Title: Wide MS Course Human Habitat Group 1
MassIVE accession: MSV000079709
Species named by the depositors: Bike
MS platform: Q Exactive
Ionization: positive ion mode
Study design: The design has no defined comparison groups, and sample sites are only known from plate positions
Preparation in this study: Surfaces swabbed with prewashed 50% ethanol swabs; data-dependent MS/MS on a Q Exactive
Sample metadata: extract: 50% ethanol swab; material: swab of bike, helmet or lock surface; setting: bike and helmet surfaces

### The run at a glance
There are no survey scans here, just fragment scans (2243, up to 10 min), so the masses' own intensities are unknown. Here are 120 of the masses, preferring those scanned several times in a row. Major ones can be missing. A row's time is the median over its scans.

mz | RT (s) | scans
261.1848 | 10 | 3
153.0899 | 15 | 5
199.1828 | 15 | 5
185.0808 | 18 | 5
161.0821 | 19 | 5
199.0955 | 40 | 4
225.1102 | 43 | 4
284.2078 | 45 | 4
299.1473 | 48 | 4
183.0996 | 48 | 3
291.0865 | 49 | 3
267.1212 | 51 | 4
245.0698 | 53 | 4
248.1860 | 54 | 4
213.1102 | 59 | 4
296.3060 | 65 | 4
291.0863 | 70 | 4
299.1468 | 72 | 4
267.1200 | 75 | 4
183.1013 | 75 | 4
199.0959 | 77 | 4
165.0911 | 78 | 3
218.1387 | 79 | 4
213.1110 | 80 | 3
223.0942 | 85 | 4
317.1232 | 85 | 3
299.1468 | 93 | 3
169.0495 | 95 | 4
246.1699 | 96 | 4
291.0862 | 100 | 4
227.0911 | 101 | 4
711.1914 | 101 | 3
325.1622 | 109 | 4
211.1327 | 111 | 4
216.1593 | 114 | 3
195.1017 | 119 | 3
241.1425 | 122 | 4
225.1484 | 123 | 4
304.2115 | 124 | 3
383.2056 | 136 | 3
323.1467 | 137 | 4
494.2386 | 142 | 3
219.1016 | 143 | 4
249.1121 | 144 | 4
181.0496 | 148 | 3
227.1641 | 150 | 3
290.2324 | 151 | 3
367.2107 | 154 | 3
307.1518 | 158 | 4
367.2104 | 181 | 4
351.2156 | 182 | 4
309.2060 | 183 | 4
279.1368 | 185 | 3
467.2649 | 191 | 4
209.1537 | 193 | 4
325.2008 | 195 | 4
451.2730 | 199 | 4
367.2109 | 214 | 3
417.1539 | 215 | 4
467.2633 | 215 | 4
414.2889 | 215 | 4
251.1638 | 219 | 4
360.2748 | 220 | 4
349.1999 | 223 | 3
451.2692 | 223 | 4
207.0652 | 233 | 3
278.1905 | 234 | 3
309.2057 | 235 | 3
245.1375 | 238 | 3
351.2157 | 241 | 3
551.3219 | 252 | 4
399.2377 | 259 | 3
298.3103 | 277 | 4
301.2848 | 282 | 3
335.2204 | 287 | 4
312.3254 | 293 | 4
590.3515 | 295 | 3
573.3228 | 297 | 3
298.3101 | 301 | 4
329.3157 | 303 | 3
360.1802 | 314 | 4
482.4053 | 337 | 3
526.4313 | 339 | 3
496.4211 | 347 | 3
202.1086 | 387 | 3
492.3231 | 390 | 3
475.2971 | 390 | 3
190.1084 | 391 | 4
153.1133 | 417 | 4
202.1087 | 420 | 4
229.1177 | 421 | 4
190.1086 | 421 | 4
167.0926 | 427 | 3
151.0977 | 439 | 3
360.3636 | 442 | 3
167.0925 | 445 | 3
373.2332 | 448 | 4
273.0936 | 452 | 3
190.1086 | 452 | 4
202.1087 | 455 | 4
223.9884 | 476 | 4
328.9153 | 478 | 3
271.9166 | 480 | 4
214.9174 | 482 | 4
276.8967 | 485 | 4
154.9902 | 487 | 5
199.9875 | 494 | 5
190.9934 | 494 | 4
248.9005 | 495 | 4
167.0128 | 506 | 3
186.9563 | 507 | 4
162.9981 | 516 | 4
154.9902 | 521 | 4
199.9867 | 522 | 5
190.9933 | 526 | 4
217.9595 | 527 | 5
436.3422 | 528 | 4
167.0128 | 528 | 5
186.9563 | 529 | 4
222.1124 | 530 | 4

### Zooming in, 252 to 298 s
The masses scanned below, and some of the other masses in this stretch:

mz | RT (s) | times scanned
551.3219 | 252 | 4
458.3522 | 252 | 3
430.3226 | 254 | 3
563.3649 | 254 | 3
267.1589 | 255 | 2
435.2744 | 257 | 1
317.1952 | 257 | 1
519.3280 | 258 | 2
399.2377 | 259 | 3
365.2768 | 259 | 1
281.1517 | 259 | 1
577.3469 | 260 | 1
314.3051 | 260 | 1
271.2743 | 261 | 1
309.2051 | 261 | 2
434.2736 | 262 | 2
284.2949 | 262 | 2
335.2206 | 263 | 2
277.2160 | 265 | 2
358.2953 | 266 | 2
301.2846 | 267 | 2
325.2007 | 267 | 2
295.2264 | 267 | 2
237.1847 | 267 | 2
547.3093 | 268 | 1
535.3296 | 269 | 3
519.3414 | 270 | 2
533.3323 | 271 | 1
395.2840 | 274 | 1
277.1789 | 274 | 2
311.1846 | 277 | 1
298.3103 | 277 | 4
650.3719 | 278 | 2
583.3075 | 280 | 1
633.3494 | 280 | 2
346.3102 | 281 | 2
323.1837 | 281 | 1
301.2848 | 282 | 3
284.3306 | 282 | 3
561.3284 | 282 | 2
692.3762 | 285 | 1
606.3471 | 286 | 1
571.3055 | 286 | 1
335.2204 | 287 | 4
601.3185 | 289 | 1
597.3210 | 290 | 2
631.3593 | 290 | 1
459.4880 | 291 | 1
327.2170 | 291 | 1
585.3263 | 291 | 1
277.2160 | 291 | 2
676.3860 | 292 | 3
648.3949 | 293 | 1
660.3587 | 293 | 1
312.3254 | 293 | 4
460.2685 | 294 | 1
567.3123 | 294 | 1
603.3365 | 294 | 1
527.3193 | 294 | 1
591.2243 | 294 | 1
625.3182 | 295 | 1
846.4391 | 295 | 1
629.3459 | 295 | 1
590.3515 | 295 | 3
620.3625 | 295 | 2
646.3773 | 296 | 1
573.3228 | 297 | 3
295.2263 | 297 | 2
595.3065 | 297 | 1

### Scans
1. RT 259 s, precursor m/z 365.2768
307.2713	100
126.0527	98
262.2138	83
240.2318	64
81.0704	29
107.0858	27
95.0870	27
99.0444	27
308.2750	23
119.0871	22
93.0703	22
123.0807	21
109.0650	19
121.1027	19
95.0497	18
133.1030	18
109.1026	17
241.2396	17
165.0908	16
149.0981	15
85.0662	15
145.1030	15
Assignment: By mass alone: 109.0650 C7H9O+, 107.0858 C8H11+, 99.0444 C5H7O2+, 95.0497 C6H7O+, 93.0703 C7H9+, 81.0704 C6H9+. No confident formula. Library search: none.

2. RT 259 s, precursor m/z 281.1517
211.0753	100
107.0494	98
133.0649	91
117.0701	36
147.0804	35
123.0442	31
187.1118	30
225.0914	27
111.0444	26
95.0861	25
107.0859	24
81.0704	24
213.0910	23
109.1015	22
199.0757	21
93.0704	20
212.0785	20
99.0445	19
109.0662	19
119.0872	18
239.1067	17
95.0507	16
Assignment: By mass alone: 123.0442 C7H7O2+, 117.0701 C9H9+, 111.0444 C6H7O2+, 109.1015 C8H13+, 107.0859 C8H11+, 107.0494 C7H7O+, 99.0445 C5H7O2+, 95.0861 C7H11+, 93.0704 C7H9+, 81.0704 C6H9+. No confident formula. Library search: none.

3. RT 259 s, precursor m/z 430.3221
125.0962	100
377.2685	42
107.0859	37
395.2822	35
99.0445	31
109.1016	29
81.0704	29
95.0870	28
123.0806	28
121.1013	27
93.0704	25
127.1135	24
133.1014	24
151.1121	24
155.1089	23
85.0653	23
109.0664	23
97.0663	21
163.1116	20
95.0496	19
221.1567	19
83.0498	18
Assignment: By mass alone: 151.1121 C10H15O+, 133.1014 C10H13+, 109.1016 C8H13+, 107.0859 C8H11+, 99.0445 C5H7O2+, 95.0496 C6H7O+, 93.0704 C7H9+, 85.0653 C5H9O+, 83.0498 C5H7O+, 81.0704 C6H9+. No confident formula. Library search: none.

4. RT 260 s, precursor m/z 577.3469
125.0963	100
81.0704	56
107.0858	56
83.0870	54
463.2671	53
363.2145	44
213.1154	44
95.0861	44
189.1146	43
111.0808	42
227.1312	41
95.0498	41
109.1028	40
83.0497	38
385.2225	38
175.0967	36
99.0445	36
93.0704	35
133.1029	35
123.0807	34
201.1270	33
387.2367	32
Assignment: By mass alone: 111.0808 C7H11O+, 107.0858 C8H11+, 99.0445 C5H7O2+, 95.0861 C7H11+, 95.0498 C6H7O+, 93.0704 C7H9+, 83.0497 C5H7O+, 81.0704 C6H9+. No confident formula. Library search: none.

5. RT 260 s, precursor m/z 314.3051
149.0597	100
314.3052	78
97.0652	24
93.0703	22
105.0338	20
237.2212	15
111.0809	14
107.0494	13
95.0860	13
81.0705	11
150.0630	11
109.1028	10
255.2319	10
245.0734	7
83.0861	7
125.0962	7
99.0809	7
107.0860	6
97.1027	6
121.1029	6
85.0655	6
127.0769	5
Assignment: Ion formula probably C19H40NO2+.

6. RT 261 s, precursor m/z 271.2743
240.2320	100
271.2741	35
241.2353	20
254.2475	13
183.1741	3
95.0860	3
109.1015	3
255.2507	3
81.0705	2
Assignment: Tentatively N-[3-(methylamino)propyl]dodecanamide, CCCCCCCCCCCC(=O)NCCCNC or a related isomer (C16H34N2O, [M+H]+).
Peak formulas, by exact mass: 240.2320: C15H30NO+ loss of CH5N | 254.2475: C16H32NO+ loss of NH3 | 271.2741: precursor

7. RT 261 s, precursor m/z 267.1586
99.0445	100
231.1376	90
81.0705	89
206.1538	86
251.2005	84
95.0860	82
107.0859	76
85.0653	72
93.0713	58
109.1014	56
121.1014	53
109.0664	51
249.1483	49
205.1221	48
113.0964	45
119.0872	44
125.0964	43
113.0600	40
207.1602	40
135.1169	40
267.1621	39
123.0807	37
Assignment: Ion formula probably C15H23O4+.
Peak formulas, by exact mass: 81.0705: C6H9+ | 85.0653: C5H9O+ | 95.0860: C7H11+ | 99.0445: C5H7O2+ | 107.0859: C8H11+ | 109.1014: C8H13+ | 113.0600: C6H9O2+ | 113.0964: C7H13O+ | 135.1169: C10H15+ | 205.1221: C13H17O2+ loss of C2H6O2 | 231.1376: C15H19O2+ loss of 2 H2O | 249.1483: C15H21O3+ loss of H2O | 267.1621: precursor

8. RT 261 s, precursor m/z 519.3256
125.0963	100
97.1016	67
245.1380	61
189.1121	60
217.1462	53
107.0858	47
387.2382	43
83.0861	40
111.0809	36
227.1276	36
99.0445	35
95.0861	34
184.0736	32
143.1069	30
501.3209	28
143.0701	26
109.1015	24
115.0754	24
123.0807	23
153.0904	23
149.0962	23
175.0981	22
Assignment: By mass alone: 149.0962 C10H13O+, 143.1069 C8H15O2+, 115.0754 C6H11O2+, 111.0809 C7H11O+, 109.1015 C8H13+, 107.0858 C8H11+, 99.0445 C5H7O2+, 97.1016 C7H13+, 95.0861 C7H11+, 83.0861 C6H11+. No confident formula. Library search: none.

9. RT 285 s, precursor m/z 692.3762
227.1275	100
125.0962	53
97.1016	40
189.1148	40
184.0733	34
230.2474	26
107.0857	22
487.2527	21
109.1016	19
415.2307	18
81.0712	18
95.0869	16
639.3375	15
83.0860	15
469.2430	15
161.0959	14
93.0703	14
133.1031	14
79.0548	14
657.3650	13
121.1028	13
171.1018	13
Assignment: By mass alone: 171.1018 C9H15O3+, 109.1016 C8H13+, 107.0857 C8H11+, 97.1016 C7H13+, 93.0703 C7H9+, 83.0860 C6H11+, 79.0548 C6H7+. No confident formula. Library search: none.

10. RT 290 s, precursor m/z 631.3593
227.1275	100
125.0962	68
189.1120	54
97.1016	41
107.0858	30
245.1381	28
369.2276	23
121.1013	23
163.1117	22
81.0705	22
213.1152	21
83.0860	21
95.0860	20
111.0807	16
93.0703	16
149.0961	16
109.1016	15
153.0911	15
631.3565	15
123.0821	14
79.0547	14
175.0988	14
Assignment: By mass alone: 149.0961 C10H13O+, 111.0807 C7H11O+, 109.1016 C8H13+, 107.0858 C8H11+, 97.1016 C7H13+, 95.0860 C7H11+, 93.0703 C7H9+, 83.0860 C6H11+, 81.0705 C6H9+, 79.0547 C6H7+. Tentative formulas, best first: C34H51N2O9+ 0.13. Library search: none.

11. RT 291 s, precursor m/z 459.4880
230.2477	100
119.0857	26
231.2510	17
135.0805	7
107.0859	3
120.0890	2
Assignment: Ion formula probably C28H63N2O2+.
Peak formulas, by exact mass: 230.2477: C14H32NO+

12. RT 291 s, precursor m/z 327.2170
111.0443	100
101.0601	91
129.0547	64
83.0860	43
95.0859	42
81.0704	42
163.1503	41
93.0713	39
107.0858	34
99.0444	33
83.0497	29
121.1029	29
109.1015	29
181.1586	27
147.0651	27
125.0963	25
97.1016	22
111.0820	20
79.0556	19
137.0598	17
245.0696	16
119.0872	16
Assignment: Ion formula probably C18H31O5+.
Peak formulas, by exact mass: 81.0704: C6H9+ | 83.0497: C5H7O+ | 83.0860: C6H11+ | 95.0859: C7H11+ | 97.1016: C7H13+ | 99.0444: C5H7O2+ | 101.0601: C5H9O2+ | 107.0858: C8H11+ | 109.1015: C8H13+ | 111.0443: C6H7O2+ | 129.0547: C6H9O3+ | 137.0598: C8H9O2+ | 147.0651: C6H11O4+ | 181.1586: C12H21O+

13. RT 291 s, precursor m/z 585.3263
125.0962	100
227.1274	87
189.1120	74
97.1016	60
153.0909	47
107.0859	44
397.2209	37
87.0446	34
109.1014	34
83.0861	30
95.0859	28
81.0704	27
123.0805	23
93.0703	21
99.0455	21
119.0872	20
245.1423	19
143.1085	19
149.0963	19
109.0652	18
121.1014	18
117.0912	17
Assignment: Ion formula probably C30H49O11+.
Peak formulas, by exact mass: 81.0704: C6H9+ | 83.0861: C6H11+ | 87.0446: C4H7O2+ | 93.0703: C7H9+ | 95.0859: C7H11+ | 97.1016: C7H13+ | 107.0859: C8H11+ | 109.0652: C7H9O+ | 109.1014: C8H13+ | 117.0912: C6H13O2+ | 149.0963: C10H13O+ | 153.0909: C9H13O2+ | 189.1120: C9H17O4+ | 227.1274: C12H19O4+ | 397.2209: C21H33O7+

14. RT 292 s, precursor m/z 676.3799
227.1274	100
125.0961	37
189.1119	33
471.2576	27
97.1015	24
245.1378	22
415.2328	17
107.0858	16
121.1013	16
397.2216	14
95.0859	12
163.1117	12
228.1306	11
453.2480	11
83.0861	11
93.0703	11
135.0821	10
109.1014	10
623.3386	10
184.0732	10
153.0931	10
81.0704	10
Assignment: By mass alone: 109.1014 C8H13+, 107.0858 C8H11+, 97.1015 C7H13+, 95.0859 C7H11+, 93.0703 C7H9+, 83.0861 C6H11+, 81.0704 C6H9+. No confident formula. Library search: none.

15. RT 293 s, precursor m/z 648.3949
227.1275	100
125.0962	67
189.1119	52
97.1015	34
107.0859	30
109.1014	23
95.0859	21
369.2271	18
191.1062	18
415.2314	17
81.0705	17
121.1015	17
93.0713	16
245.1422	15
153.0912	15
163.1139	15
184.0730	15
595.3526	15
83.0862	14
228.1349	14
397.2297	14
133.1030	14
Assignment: Ion formula probably C32H58NO12+.
Peak formulas, by exact mass: 81.0705: C6H9+ | 83.0862: C6H11+ | 95.0859: C7H11+ | 97.1015: C7H13+ | 107.0859: C8H11+ | 109.1014: C8H13+ | 153.0912: C9H13O2+ | 189.1119: C9H17O4+ | 191.1062: C12H15O2+ | 227.1275: C12H19O4+ | 245.1422: C15H19NO2+• | 369.2271: C20H33O6+ | 415.2314: C21H35O8+

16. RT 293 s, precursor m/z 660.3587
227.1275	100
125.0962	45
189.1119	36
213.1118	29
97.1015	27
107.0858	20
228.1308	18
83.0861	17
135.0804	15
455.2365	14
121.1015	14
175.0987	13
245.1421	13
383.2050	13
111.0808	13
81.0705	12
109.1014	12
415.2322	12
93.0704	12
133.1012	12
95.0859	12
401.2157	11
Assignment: Ion formula probably C32H54NO13+. The call may need more than this one scan.
Peak formulas, by exact mass: 81.0705: C6H9+ | 83.0861: C6H11+ | 93.0704: C7H9+ | 95.0859: C7H11+ | 97.1015: C7H13+ | 107.0858: C8H11+ | 109.1014: C8H13+ | 111.0808: C7H11O+ | 133.1012: C10H13+ | 175.0987: C11H13NO+• | 189.1119: C9H17O4+ | 213.1118: C11H17O4+ | 227.1275: C12H19O4+ | 245.1421: C15H19NO2+• | 383.2050: C20H31O7+ | 401.2157: C20H33O8+ | 415.2322: C21H35O8+

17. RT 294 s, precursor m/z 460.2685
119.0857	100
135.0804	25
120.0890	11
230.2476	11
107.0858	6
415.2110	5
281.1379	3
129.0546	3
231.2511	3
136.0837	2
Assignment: C26H38NO6+; most likely C26H34O6 as [M+NH4]+. No structure assigned. This scan alone may not settle the call.
Peak formulas, by exact mass: 107.0858: C8H11+ | 119.0857: C9H11+ | 230.2476: C14H32NO+ | 415.2110: C24H31O6+ loss of C2H7N

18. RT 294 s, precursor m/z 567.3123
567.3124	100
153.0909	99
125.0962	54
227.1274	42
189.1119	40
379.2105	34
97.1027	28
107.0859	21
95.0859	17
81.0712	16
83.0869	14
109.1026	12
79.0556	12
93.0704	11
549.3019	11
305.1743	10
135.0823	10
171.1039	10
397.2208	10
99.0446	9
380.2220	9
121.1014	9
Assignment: Ion formula probably C28H48NaO10+. This ion alone may not settle the call.
Peak formulas, by exact mass: 93.0704: C7H9+ | 95.0859: C7H11+ | 99.0446: C5H7O2+ | 107.0859: C8H11+ | 153.0909: C9H13O2+ | 189.1119: C9H17O4+ | 227.1274: C12H19O4+ | 305.1743: C18H25O4+ | 549.3019: C28H46NaO9+ loss of H2O | 567.3124: precursor

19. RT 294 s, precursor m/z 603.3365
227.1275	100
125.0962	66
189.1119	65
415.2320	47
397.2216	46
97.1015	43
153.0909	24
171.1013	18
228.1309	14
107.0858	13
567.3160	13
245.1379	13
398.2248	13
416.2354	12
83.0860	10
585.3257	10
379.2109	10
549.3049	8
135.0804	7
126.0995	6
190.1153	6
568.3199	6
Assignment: Ion formula probably C30H51O12+.
Peak formulas, by exact mass: 83.0860: C6H11+ | 97.1015: C7H13+ | 107.0858: C8H11+ | 153.0909: C9H13O2+ | 171.1013: C9H15O3+ | 189.1119: C9H17O4+ | 227.1275: C12H19O4+ | 245.1379: C12H21O5+ | 379.2109: C21H31O6+ | 397.2216: C21H33O7+ | 415.2320: C21H35O8+ | 549.3049: C30H45O9+ loss of 3 H2O | 567.3160: C30H47O10+ loss of 2 H2O | 585.3257: C30H49O11+ loss of H2O

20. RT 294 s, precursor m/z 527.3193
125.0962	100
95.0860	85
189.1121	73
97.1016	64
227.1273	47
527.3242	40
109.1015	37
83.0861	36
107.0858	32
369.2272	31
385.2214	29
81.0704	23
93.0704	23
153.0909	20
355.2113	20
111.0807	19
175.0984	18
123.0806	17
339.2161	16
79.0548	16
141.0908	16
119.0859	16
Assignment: By mass alone: 119.0859 C9H11+, 111.0807 C7H11O+, 109.1015 C8H13+, 107.0858 C8H11+, 97.1016 C7H13+, 95.0860 C7H11+, 93.0704 C7H9+, 83.0861 C6H11+, 81.0704 C6H9+, 79.0548 C6H7+. Tentative formulas, best first: C28H47O9+ 0.30. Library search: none.

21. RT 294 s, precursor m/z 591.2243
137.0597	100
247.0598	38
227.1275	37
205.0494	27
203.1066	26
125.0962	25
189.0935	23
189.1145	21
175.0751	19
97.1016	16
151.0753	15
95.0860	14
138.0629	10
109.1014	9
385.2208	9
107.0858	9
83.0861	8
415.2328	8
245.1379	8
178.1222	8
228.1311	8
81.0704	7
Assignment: By mass alone: 109.1014 C8H13+, 107.0858 C8H11+, 97.1016 C7H13+, 95.0860 C7H11+, 83.0861 C6H11+, 81.0704 C6H9+. No confident formula. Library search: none.

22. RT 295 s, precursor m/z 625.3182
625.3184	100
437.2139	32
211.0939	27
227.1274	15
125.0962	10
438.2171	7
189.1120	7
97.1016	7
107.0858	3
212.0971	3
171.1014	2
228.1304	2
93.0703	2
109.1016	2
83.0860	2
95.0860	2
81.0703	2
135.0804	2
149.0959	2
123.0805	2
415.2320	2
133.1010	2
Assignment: Ion formula probably C30H50NaO12+.
Peak formulas, by exact mass: 81.0703: C6H9+ | 83.0860: C6H11+ | 93.0703: C7H9+ | 95.0860: C7H11+ | 97.1016: C7H13+ | 107.0858: C8H11+ | 109.1016: C8H13+ | 133.1010: C10H13+ | 149.0959: C10H13O+ | 171.1014: C9H15O3+ | 189.1120: C9H17O4+ | 211.0939: C9H16NaO4+ | 227.1274: C12H19O4+ | 437.2139: C21H34NaO8+ | 625.3184: precursor

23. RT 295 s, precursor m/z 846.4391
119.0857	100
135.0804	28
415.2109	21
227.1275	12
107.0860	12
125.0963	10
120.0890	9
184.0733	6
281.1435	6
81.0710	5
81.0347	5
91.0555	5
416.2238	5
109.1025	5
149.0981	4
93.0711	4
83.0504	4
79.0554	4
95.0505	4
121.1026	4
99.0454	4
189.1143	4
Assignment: By mass alone: 119.0857 C9H11+, 107.0860 C8H11+. No confident formula. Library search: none.

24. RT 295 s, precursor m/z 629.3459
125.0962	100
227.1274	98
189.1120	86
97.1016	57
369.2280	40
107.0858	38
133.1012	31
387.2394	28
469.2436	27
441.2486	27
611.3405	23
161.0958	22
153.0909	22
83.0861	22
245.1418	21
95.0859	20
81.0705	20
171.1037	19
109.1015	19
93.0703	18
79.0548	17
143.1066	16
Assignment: By mass alone: 133.1012 C10H13+, 109.1015 C8H13+, 107.0858 C8H11+, 97.1016 C7H13+, 95.0859 C7H11+, 93.0703 C7H9+, 83.0861 C6H11+, 81.0705 C6H9+, 79.0548 C6H7+. No confident formula. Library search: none.

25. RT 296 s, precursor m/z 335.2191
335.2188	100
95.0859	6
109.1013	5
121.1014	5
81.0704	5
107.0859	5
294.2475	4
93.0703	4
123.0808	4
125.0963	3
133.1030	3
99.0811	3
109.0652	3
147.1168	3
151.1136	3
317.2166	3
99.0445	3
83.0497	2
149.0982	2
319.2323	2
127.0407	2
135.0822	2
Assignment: Ion formula probably C18H32NaO4+.

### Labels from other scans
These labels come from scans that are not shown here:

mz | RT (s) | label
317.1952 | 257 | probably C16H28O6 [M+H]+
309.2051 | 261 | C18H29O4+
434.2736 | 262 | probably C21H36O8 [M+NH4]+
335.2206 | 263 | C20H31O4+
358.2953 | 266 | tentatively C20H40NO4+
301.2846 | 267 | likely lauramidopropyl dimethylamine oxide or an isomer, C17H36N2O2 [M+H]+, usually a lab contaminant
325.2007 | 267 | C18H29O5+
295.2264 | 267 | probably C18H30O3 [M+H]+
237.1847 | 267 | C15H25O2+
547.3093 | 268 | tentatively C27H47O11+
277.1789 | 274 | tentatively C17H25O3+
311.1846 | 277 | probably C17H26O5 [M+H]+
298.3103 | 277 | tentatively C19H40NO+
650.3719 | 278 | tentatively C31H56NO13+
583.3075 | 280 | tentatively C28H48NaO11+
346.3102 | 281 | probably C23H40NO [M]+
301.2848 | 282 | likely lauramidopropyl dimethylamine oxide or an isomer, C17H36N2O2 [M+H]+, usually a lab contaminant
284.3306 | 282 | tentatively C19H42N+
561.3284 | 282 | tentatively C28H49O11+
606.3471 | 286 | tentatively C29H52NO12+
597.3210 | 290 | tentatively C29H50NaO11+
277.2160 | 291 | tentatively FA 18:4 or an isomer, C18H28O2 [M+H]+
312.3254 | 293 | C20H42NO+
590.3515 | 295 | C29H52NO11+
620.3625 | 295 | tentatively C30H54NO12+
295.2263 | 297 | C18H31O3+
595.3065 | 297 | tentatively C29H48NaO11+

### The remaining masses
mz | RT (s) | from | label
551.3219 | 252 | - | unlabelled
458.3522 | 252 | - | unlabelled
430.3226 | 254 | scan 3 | unlabelled
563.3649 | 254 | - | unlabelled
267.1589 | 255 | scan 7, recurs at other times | tentatively C15H23O4+ (perhaps background, or a peak's tail)
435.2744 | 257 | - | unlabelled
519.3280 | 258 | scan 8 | unlabelled
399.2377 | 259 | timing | probably [M+H-H2O]+ of the molecule that gives 434.2736 (C21H36O8)
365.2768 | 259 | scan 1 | unlabelled
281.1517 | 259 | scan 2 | unlabelled
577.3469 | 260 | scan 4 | unlabelled
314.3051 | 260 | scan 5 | tentatively C19H40NO2+
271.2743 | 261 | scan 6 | tentatively N-[3-(methylamino)propyl]dodecanamide or an isomer, C16H34N2O [M+H]+, usually a lab contaminant
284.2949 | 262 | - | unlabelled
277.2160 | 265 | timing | probably [M+H-H2O]+ of the molecule that gives 295.2264 (C18H30O3)
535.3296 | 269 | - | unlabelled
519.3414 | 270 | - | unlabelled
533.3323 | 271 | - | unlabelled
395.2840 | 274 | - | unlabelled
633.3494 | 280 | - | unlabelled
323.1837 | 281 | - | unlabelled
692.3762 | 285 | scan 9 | unlabelled
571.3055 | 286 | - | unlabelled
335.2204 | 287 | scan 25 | tentatively C18H32NaO4+
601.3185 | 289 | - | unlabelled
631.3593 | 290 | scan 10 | unlabelled
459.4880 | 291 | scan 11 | tentatively C28H63N2O2+
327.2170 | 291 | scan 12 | tentatively C18H31O5+
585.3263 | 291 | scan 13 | tentatively C30H49O11+
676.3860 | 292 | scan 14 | unlabelled
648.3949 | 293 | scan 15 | tentatively C32H58NO12+
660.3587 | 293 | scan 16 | tentatively C32H54NO13+
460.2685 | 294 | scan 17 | probably C26H34O6 [M+NH4]+
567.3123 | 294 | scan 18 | tentatively C28H48NaO10+
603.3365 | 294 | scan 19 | tentatively C30H51O12+
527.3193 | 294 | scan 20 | unlabelled
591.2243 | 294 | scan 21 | unlabelled
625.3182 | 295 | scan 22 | tentatively C30H50NaO12+
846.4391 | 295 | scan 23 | unlabelled
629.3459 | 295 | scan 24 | unlabelled
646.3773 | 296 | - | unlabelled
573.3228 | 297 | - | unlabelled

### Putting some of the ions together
- At 262 s, 2 masses probably come from one molecule, C21H36O8: 434.2736 [M+NH4]+ and 399.2377 [M+H-H2O]+.
- At 267 s, 2 masses probably come from one molecule, C18H30O3: 295.2264 [M+H]+ and 277.2160 [M+H-H2O]+.